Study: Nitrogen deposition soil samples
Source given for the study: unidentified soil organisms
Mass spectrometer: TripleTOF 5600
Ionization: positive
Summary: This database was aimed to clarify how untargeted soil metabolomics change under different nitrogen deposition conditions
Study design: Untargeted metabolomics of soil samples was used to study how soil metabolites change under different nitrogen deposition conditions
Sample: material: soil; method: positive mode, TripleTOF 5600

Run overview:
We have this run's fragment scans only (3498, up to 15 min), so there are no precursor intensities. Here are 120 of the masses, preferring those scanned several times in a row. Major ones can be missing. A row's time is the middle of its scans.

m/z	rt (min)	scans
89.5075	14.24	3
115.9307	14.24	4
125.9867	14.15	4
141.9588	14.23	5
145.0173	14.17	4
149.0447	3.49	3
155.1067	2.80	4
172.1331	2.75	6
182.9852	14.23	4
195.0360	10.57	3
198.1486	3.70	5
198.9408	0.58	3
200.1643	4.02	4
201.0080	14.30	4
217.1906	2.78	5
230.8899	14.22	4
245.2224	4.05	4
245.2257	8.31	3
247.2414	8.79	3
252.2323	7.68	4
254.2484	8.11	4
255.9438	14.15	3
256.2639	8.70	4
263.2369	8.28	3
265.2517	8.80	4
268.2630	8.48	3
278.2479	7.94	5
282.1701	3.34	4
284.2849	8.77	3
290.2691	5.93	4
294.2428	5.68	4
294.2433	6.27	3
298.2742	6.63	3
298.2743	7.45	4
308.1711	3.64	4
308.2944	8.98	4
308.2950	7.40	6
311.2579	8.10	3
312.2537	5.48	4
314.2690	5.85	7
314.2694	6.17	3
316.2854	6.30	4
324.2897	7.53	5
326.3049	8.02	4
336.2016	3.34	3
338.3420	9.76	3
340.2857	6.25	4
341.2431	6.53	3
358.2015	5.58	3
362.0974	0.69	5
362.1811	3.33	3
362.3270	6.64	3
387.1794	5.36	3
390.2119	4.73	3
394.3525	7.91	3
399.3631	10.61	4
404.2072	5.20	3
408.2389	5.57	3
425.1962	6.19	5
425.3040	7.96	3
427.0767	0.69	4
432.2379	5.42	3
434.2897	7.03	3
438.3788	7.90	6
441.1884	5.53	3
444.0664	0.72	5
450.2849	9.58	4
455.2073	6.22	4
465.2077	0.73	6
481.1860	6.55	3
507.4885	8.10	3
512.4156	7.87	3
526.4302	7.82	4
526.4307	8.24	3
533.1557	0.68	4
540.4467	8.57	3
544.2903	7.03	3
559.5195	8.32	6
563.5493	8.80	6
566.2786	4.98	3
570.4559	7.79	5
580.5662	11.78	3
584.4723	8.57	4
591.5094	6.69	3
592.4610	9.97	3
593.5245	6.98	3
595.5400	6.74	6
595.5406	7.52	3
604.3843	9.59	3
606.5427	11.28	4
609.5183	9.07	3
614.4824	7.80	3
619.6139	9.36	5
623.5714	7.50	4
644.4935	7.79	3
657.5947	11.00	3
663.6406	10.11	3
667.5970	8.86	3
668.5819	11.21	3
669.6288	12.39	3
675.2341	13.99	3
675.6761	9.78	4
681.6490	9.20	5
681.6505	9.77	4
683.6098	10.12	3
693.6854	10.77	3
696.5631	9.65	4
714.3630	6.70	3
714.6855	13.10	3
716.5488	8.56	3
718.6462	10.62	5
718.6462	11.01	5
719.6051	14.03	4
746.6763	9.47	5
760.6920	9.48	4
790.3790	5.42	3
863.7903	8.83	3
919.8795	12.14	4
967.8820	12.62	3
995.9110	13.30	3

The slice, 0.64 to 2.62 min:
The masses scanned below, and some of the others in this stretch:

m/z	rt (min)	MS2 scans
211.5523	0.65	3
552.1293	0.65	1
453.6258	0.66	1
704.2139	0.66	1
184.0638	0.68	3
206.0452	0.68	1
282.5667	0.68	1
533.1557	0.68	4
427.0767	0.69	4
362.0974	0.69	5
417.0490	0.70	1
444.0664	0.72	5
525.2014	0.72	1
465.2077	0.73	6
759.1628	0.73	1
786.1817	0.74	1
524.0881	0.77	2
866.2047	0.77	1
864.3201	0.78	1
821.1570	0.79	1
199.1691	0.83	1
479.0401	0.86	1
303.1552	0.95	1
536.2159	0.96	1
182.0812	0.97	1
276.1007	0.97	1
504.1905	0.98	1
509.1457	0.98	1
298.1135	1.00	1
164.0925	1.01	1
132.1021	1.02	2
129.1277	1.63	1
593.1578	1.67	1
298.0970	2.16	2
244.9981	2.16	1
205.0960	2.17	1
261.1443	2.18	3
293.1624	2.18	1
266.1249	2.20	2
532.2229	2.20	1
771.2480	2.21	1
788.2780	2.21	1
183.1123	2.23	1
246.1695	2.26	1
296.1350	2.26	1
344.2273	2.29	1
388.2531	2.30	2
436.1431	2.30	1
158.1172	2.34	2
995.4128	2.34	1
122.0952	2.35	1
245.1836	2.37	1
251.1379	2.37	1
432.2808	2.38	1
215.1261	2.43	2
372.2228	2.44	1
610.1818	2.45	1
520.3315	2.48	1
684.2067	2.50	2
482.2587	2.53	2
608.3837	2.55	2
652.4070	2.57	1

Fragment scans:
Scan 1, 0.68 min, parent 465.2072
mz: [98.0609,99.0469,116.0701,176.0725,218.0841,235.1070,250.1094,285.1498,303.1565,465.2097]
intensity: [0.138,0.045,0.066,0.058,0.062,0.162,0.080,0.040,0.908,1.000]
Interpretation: Tentatively COC1=C(NC(CCC(N)=O)COC2OC(CO)C(O)C(O)C2O)CC(O)(CO)CC1=O or a related isomer (C19H32N2O11, [M+H]+). Estimated probability 0.51.
Assigned peaks:
- 98.0609: C5H8NO+
- 116.0701: C5H10NO2+
- 176.0725: C10H10NO2+
- 235.1070: C12H15N2O3+
- 250.1094: C13H16NO4+
- 285.1498: C18H21O3+
- 303.1565: C13H23N2O6+
- 465.2097: C19H33N2O11+ (precursor)
Ranked candidates for C19H32N2O11 [M+H]+:
- COC1=C(NC(CCC(N)=O)COC2OC(CO)C(O)C(O)C2O)CC(O)(CO)CC1=O 0.38
- COC1=C(NC(CCC(N)=O)COC2C(CO)OC(O)C(O)C2O)CC(O)(CO)CC1=O 0.18
- COC1=C(NC(CO)CCC(N)=O)CC(CO)(OC2C(CO)OC(O)C(O)C2O)CC1=O 0.03
- not listed 0.41

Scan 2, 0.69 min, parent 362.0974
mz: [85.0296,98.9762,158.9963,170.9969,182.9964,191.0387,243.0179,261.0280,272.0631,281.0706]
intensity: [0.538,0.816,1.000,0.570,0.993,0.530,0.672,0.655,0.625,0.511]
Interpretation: Low-mass fragments fit 85.0296 C4H5O2+.

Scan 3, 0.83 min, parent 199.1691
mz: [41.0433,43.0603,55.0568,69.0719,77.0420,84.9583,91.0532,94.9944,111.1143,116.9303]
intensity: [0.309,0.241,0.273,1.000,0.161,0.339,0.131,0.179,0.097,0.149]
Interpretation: Ion formula probably C12H23O2+. This spectrum alone may not be enough to confirm it. Much of the strong signal is not assigned to this ion.

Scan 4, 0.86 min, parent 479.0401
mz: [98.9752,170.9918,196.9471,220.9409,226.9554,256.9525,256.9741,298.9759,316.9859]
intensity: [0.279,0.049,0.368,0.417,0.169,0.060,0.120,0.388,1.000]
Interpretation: Neutral losses: C6H10O5 to 316.9859, C6H12O6 to 298.9759.

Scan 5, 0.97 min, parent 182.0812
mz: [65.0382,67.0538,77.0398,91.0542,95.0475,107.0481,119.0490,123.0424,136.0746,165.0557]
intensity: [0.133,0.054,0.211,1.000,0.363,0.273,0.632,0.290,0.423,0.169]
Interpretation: Putatively Tyrosine (C9H11NO3, [M+H]+): NC(Cc1ccc(O)cc1)C(=O)O. Compound class: Organic acids and derivatives > Carboxylic acids and derivatives.
Assigned peaks:
- 77.0398: C6H5+ phenyl
- 91.0542: C7H7+ benzyl/tropylium
- 107.0481: C7H7O+ hydroxybenzyl
- 119.0490: C8H7O+ (CH5NO2 lost)
- 136.0746: C8H10NO+ tyrosine immonium

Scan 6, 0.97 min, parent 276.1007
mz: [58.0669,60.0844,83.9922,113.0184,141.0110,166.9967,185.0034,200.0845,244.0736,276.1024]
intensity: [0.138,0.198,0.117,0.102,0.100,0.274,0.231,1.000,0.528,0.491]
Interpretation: Neutral losses: CH4O to 244.0736. Candidate ion formulas, none certain: C11H19NO5P+, score 0.16.

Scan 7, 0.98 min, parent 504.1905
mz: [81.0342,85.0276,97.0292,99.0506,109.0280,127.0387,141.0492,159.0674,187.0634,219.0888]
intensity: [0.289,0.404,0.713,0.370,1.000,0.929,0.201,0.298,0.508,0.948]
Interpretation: Composition C18H34NO15+; not identified further. Estimated probability 0.99.
Assigned peaks:
- 81.0342: C5H5O+
- 85.0276: C4H5O2+
- 97.0292: C5H5O2+
- 109.0280: C6H5O2+
- 127.0387: C6H7O3+

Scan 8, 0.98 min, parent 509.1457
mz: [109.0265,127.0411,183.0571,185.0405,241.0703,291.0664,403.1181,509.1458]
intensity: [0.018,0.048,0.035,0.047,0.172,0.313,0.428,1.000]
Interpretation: C18H30NaO15+; most likely C18H30O15 as [M+Na]+. No structure assigned. A better scan would help confirm this. Estimated probability 0.84.
Assigned peaks:
- 109.0265: C4H6NaO2+
- 291.0664: C9H16NaO9+
- 403.1181: C15H24NaO11+
- 509.1458: C18H30NaO15+ (precursor)

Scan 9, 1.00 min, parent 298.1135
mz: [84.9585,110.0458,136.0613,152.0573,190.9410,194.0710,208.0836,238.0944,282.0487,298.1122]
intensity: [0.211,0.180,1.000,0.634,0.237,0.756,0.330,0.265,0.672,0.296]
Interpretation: Neutral losses: C2H4O2 to 238.0944, C6H10O4 to 152.0573, C6H10O5 to 136.0613.

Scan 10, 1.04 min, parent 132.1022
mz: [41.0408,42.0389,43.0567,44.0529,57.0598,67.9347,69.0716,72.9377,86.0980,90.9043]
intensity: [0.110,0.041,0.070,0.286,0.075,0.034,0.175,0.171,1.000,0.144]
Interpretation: C6H14NO2+; most likely C6H13NO2 as [M+H]+. No structure assigned. Estimated probability 0.85. Class: Carboxylic acids and derivatives. A better scan would help confirm this.
Assigned peaks:
- 86.0980: C5H12N+ (CH2O2 lost)
Ranked candidates for C6H13NO2 [M+H]+:
- Isoleucine, CCC(C)C(N)C(=O)O 0.35
- Leucine, CC(C)CC(N)C(=O)O 0.06
- not listed 0.59

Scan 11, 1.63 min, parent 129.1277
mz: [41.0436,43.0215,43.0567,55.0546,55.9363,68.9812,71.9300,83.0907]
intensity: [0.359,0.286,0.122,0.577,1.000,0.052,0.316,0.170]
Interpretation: C8H17O+; most likely C8H16O as [M+H]+. No structure assigned. Much of the strong signal is not assigned to this ion.

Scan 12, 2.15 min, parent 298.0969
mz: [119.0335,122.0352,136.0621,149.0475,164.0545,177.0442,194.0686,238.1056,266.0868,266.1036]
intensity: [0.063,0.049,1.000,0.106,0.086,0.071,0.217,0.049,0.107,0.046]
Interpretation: Tentatively 5'-methylthioadenosine, CSCC1OC(n2cnc3c(N)ncnc32)C(O)C1O or a related isomer (C11H15N5O3S, [M+H]+). Estimated probability 0.65.
Assigned peaks:
- 122.0352: C5H4N3O+
- 136.0621: C5H6N5+
- 164.0545: C9H10NS+
- 177.0442: C4H9N4O2S+
- 194.0686: C7H8N5O2+
Ranked candidates for C11H15N5O3S [M+H]+:
- 5'-methylthioadenosine, CSCC1OC(n2cnc3c(N)ncnc32)C(O)C1O 0.45
- not listed 0.55

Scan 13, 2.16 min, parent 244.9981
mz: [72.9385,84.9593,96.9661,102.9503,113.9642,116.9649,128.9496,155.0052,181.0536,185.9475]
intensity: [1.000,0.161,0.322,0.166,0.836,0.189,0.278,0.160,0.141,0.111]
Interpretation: Reads as metal adduct ion. Estimated probability 0.56.

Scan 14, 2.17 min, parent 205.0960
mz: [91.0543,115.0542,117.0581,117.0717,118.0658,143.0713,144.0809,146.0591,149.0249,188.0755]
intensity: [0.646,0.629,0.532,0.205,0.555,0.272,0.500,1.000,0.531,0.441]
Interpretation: Level 3: C11H12N2O2 | [M+H]+ | Tryptophan or isomer | NC(Cc1c[nH]c2ccccc12)C(=O)O. Compound class: Indoles and derivatives.
Assigned peaks:
- 91.0543: C7H7+
- 115.0542: C9H7+ (C2H6N2O2 lost)
- 118.0658: C8H8N+ (C3H5NO2 lost)
- 144.0809: C10H10N+ (CH3NO2 lost)
- 146.0591: C9H8NO+ (C2H5NO lost)

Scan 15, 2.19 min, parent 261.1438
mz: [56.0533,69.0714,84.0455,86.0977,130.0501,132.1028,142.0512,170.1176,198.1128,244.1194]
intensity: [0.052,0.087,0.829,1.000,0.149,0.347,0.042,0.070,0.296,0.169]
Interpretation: Neutral formula C11H20N2O5 ([M+H]+); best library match gamma-Glutamylleucine, SMILES CC(C)CC(NC(=O)CCC(N)C(=O)O)C(=O)O. No standard was run, so an isomer is possible. Compound class: Organic acids and derivatives / Carboxylic acids and derivatives.
Assigned peaks:
- 84.0455: C4H6NO+
- 86.0977: C5H12N+
- 130.0501: C5H8NO3+
- 132.1028: C6H14NO2+
- 142.0512: C6H8NO3+
- 170.1176: C9H16NO2+ (C2H5NO3 lost)
- 198.1128: C10H16NO3+ (CH5NO2 lost)
- 244.1194: C11H18NO5+ (NH3 lost)

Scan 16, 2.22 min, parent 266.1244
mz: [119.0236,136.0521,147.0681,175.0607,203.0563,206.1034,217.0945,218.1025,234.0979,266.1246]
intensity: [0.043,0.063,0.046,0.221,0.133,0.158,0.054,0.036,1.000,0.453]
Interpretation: C11H16N5O3+; most likely C11H15N5O3 as [M+H]+. No structure assigned. Estimated probability 0.84.
Assigned peaks:
- 175.0607: C8H7N4O+ (C3H9NO2 lost)
- 203.0563: C9H7N4O2+
- 206.1034: C9H12N5O+ (C2H4O2 lost)
- 234.0979: C10H12N5O2+ (CH4O lost)
- 266.1246: C11H16N5O3+ (precursor)

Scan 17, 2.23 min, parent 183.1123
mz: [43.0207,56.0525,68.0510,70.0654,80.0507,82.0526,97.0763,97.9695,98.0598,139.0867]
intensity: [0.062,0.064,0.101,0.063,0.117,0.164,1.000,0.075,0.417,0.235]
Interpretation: Composition C9H15N2O2+; not identified further. Estimated probability 0.99.
Assigned peaks:
- 68.0510: C4H6N+
- 70.0654: C4H8N+
- 80.0507: C5H6N+
- 97.0763: C5H9N2+ (C4H6O2 lost)
- 98.0598: C5H8NO+ (C4H7NO lost)
- 139.0867: C7H11N2O+ (C2H4O lost)

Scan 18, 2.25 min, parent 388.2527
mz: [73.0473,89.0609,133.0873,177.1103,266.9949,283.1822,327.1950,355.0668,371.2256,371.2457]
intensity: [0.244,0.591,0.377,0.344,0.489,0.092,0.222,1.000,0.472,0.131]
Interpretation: Composition C16H38NO9+; not identified further. A better scan would help confirm this. Much of the strong signal is not assigned to this ion.

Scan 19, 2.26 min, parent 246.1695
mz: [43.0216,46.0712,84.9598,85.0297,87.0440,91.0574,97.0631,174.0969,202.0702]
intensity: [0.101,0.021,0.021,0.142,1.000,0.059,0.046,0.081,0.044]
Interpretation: Candidate ion formulas, none certain: C12H24NO4+, score 0.55. If C12H24NO4+: assigned product ions: 87.0440 C4H7O2+, 85.0297 C4H5O2+.

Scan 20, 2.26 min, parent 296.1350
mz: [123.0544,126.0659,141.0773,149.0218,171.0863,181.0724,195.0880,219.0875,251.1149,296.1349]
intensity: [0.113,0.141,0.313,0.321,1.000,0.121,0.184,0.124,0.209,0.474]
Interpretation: C12H18N5O4+; most likely C12H17N5O4 as [M+H]+. No structure assigned. Estimated probability 0.82.
Assigned peaks:
- 123.0544: C6H7N2O+
- 126.0659: C5H8N3O+
- 141.0773: C5H9N4O+
- 171.0863: C6H11N4O2+
- 181.0724: C7H9N4O2+
- 195.0880: C8H11N4O2+
- 219.0875: C10H11N4O2+ (C2H7NO2 lost)
- 251.1149: C11H15N4O3+ (CH3NO lost)
- 296.1349: C12H18N5O4+ (precursor)

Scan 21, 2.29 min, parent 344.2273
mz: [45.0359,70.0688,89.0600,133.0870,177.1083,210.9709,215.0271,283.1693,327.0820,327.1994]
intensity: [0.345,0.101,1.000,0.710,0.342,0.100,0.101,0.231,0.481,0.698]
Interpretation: Neutral losses: NH3 to 327.1994. Low-mass fragments fit 89.0600 C4H9O2+.

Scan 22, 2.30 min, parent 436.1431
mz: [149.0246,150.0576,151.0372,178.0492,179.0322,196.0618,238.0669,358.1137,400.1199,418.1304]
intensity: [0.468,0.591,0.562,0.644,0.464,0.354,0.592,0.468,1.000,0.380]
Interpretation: C17H26NO12+; most likely C17H25NO12 as [M+H]+. No structure assigned. A better scan would help confirm this. Estimated probability 0.92.
Assigned peaks:
- 149.0246: C8H5O3+
- 178.0492: C9H8NO3+
- 196.0618: C9H10NO4+
- 358.1137: C15H20NO9+ (C2H6O3 lost)
Ranked candidates for C17H25NO12 [M+H]+:
- CC(=O)NC1C(O)CC(O)(C(=O)O)OC1C(OC(C)=O)C(COC(C)=O)OC(C)=O 0.42
- CC(=O)NC1C(OC(C)=O)CC(O)(C(=O)O)OC1C(OC(C)=O)C(O)COC(C)=O 0.20
- CC(=O)NC1C(OC(C)=O)CC(O)(C(=O)O)OC1C(O)C(COC(C)=O)OC(C)=O 0.05
- not listed 0.33

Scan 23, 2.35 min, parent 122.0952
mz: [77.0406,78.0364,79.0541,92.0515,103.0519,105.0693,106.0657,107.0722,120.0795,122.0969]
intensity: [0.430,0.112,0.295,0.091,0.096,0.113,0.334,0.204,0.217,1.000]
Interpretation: C8H12N+; most likely C8H11N as [M+H]+. No structure assigned.

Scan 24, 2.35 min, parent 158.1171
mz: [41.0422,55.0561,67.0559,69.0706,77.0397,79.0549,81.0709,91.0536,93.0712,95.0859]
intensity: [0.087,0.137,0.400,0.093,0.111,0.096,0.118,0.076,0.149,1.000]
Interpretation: Composition C8H16NO2+; not identified further. Estimated probability 1.00. Class: Oxanes.
Assigned peaks:
- 67.0559: C5H7+ (C3H9NO2 lost)
- 69.0706: C5H9+ (C3H7NO2 lost)
- 77.0397: C6H5+
- 79.0549: C6H7+
- 81.0709: C6H9+ (C2H7NO2 lost)
- 91.0536: C7H7+
- 93.0712: C7H9+
- 95.0859: C7H11+ (CH5NO2 lost)

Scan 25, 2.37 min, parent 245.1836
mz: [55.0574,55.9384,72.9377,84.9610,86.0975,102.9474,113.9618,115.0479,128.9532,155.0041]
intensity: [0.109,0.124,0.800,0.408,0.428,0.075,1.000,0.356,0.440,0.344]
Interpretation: C12H25N2O3+; most likely C12H24N2O3 as [M+H]+. No structure assigned. Much of the strong signal is not assigned to this ion.

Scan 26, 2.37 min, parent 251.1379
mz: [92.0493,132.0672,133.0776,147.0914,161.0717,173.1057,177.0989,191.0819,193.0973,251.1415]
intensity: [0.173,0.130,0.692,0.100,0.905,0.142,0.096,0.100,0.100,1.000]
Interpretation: Ion formula probably C13H19N2O3+. Estimated probability 0.65.
Assigned peaks:
- 92.0493: C6H6N+
- 132.0672: C5H10NO3+
- 133.0776: C8H9N2+
- 147.0914: C9H11N2+
- 161.0717: C9H9N2O+ (C4H10O2 lost)
- 191.0819: C10H11N2O2+ (C3H8O lost)
- 193.0973: C10H13N2O2+ (C3H6O lost)
- 251.1415: C13H19N2O3+ (precursor)

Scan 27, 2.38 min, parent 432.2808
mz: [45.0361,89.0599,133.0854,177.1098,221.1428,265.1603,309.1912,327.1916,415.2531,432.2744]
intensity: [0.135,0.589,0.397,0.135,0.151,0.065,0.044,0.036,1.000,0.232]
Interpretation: [M+NH4]+ of C18H38O10, probably Nonaethylene glycol, OCCOCCOCCOCCOCCOCCOCCOCCOCCO. Estimated probability 0.84. Class: Organooxygen compounds.
Assigned peaks:
- 89.0599: C4H9O2+ (*CCOCCO)
- 133.0854: C6H13O3+ (*CCOCCOCCO)
- 415.2531: C18H39O10+ (NH3 lost)
Ranked candidates for C18H38O10 [M+NH4]+:
- Nonaethylene glycol, OCCOCCOCCOCCOCCOCCOCCOCCOCCO 0.84
- not listed 0.16

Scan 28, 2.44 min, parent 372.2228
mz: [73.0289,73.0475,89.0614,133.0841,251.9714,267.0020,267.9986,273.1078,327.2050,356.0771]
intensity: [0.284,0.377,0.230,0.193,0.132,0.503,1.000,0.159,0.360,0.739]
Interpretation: C15H34NO9+; most likely C15H30O9 as [M+NH4]+. No structure assigned. Much of the strong signal is not assigned to this ion.

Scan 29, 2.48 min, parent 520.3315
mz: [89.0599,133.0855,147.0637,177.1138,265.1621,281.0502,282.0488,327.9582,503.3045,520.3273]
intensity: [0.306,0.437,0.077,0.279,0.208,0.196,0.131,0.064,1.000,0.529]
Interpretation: Neutral losses: NH3 to 503.3045. Low-mass fragments fit 89.0599 C4H9O2+. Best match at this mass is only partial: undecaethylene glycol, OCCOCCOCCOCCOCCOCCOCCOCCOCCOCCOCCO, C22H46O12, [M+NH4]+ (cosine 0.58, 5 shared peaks).

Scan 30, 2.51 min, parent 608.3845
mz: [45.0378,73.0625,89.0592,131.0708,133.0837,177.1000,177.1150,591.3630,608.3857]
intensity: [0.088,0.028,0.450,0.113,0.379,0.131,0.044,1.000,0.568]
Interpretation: [M+NH4]+ of C26H54O14, probably HO-PEG13-OH, OCCOCCOCCOCCOCCOCCOCCOCCOCCOCCOCCOCCOCCO. Estimated probability 0.73.
Assigned peaks:
- 89.0592: C4H9O2+ (*CCOCCO)
- 131.0708: C6H11O3+
- 591.3630: C26H55O14+ (NH3 lost)
- 608.3857: C26H58NO14+ (precursor)
Ranked candidates for C26H54O14 [M+NH4]+:
- HO-PEG13-OH, OCCOCCOCCOCCOCCOCCOCCOCCOCCOCCOCCOCCOCCO 0.73
- not listed 0.27

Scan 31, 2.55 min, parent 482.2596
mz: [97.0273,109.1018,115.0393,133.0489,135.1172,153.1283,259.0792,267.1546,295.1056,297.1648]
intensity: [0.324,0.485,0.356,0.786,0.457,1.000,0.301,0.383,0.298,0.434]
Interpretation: C21H40NO11+; most likely C21H36O11 as [M+NH4]+. No structure assigned. Estimated probability 0.96.
Assigned peaks:
- 97.0273: C5H5O2+
- 109.1018: C8H13+
- 115.0393: C5H7O3+
- 133.0489: C5H9O4+
- 135.1172: C10H15+
- 153.1283: C10H17O+
- 259.0792: C11H15O7+
- 295.1056: C11H19O9+

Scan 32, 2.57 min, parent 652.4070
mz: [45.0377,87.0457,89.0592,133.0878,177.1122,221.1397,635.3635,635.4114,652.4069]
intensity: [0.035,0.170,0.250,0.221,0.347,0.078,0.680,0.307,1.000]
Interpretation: Ion formula probably C28H62NO15+. Estimated probability 0.82. Class: Organooxygen compounds.
Assigned peaks:
- 87.0457: C4H7O2+
- 89.0592: C4H9O2+
- 177.1122: C8H17O4+
- 221.1397: C10H21O5+
- 652.4069: C28H62NO15+ (precursor)

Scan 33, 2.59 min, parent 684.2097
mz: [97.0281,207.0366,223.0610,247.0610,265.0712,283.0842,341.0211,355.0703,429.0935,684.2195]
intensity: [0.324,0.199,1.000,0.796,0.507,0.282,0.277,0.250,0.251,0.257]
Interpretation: Reads as siloxane background ion. A better scan would help confirm this. Estimated probability 0.91.

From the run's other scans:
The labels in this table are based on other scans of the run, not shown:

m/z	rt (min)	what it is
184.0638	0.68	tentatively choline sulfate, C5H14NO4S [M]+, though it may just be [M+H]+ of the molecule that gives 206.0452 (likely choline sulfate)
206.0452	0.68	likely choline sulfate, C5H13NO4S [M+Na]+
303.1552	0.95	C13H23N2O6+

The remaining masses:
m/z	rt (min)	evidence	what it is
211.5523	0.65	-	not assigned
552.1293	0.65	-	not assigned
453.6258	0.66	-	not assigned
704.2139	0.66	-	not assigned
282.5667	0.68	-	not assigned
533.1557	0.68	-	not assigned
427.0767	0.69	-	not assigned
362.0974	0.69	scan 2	not assigned
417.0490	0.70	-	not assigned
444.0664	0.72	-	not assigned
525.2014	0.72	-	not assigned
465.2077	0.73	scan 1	tentatively COC1=C(NC(CCC(N)=O)COC2OC(CO)C(O)C(O)C2O)CC(O)(CO)CC1=O or an isomer, C19H32N2O11 [M+H]+
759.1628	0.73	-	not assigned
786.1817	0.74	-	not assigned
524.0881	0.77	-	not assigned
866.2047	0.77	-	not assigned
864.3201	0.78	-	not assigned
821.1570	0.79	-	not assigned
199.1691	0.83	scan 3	tentatively C12H23O2+ (the spectrum may be mixed)
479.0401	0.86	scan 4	not assigned
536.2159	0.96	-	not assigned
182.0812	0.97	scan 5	putatively Tyrosine, C9H11NO3 [M+H]+
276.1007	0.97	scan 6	not assigned
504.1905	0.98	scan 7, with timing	probably [M+NH4]+ of the molecule that gives 509.1457 (C18H30O15)
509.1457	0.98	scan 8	probably C18H30O15 [M+Na]+
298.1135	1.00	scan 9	not assigned
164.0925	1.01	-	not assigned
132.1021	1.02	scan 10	probably C6H13NO2 [M+H]+
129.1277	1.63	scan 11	probably C8H16O [M+H]+ (the spectrum may be mixed)
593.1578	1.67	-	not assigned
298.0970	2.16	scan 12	tentatively 5'-methylthioadenosine or an isomer, C11H15N5O3S [M+H]+
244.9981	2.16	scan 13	probably a metal adduct ion
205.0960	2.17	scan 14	tentatively Tryptophan or an isomer, C11H12N2O2 [M+H]+
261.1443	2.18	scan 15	putatively gamma-Glutamylleucine or an isomer, C11H20N2O5 [M+H]+
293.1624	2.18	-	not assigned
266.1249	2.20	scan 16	probably C11H15N5O3 [M+H]+
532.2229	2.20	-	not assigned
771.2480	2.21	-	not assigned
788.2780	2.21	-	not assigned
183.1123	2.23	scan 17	C9H15N2O2+
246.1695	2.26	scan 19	not assigned
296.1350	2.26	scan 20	probably C12H17N5O4 [M+H]+
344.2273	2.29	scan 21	not assigned
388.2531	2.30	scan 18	probably C16H38NO9+ (the spectrum may be mixed)
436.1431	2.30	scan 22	probably C17H25NO12 [M+H]+
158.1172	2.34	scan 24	C8H16NO2+
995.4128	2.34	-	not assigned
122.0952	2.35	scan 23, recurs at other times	probably C8H11N [M+H]+ (perhaps background, or a peak's tail)
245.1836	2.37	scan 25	probably C12H24N2O3 [M+H]+ (the spectrum may be mixed)
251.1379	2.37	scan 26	tentatively C13H19N2O3+
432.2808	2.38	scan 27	likely Nonaethylene glycol, C18H38O10 [M+NH4]+, usually a lab contaminant
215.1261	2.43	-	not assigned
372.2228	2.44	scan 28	probably C15H30O9 [M+NH4]+ (the spectrum may be mixed)
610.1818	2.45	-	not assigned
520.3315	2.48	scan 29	not assigned
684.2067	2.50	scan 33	probably a siloxane background ion
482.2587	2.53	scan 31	probably C21H36O11 [M+NH4]+
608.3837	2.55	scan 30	likely HO-PEG13-OH, C26H54O14 [M+NH4]+, usually a lab contaminant
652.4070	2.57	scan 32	tentatively C28H62NO15+

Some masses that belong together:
- At 0.98 min, 2 masses probably come from one molecule, C18H30O15: 509.1457 [M+Na]+ and 504.1905 [M+NH4]+.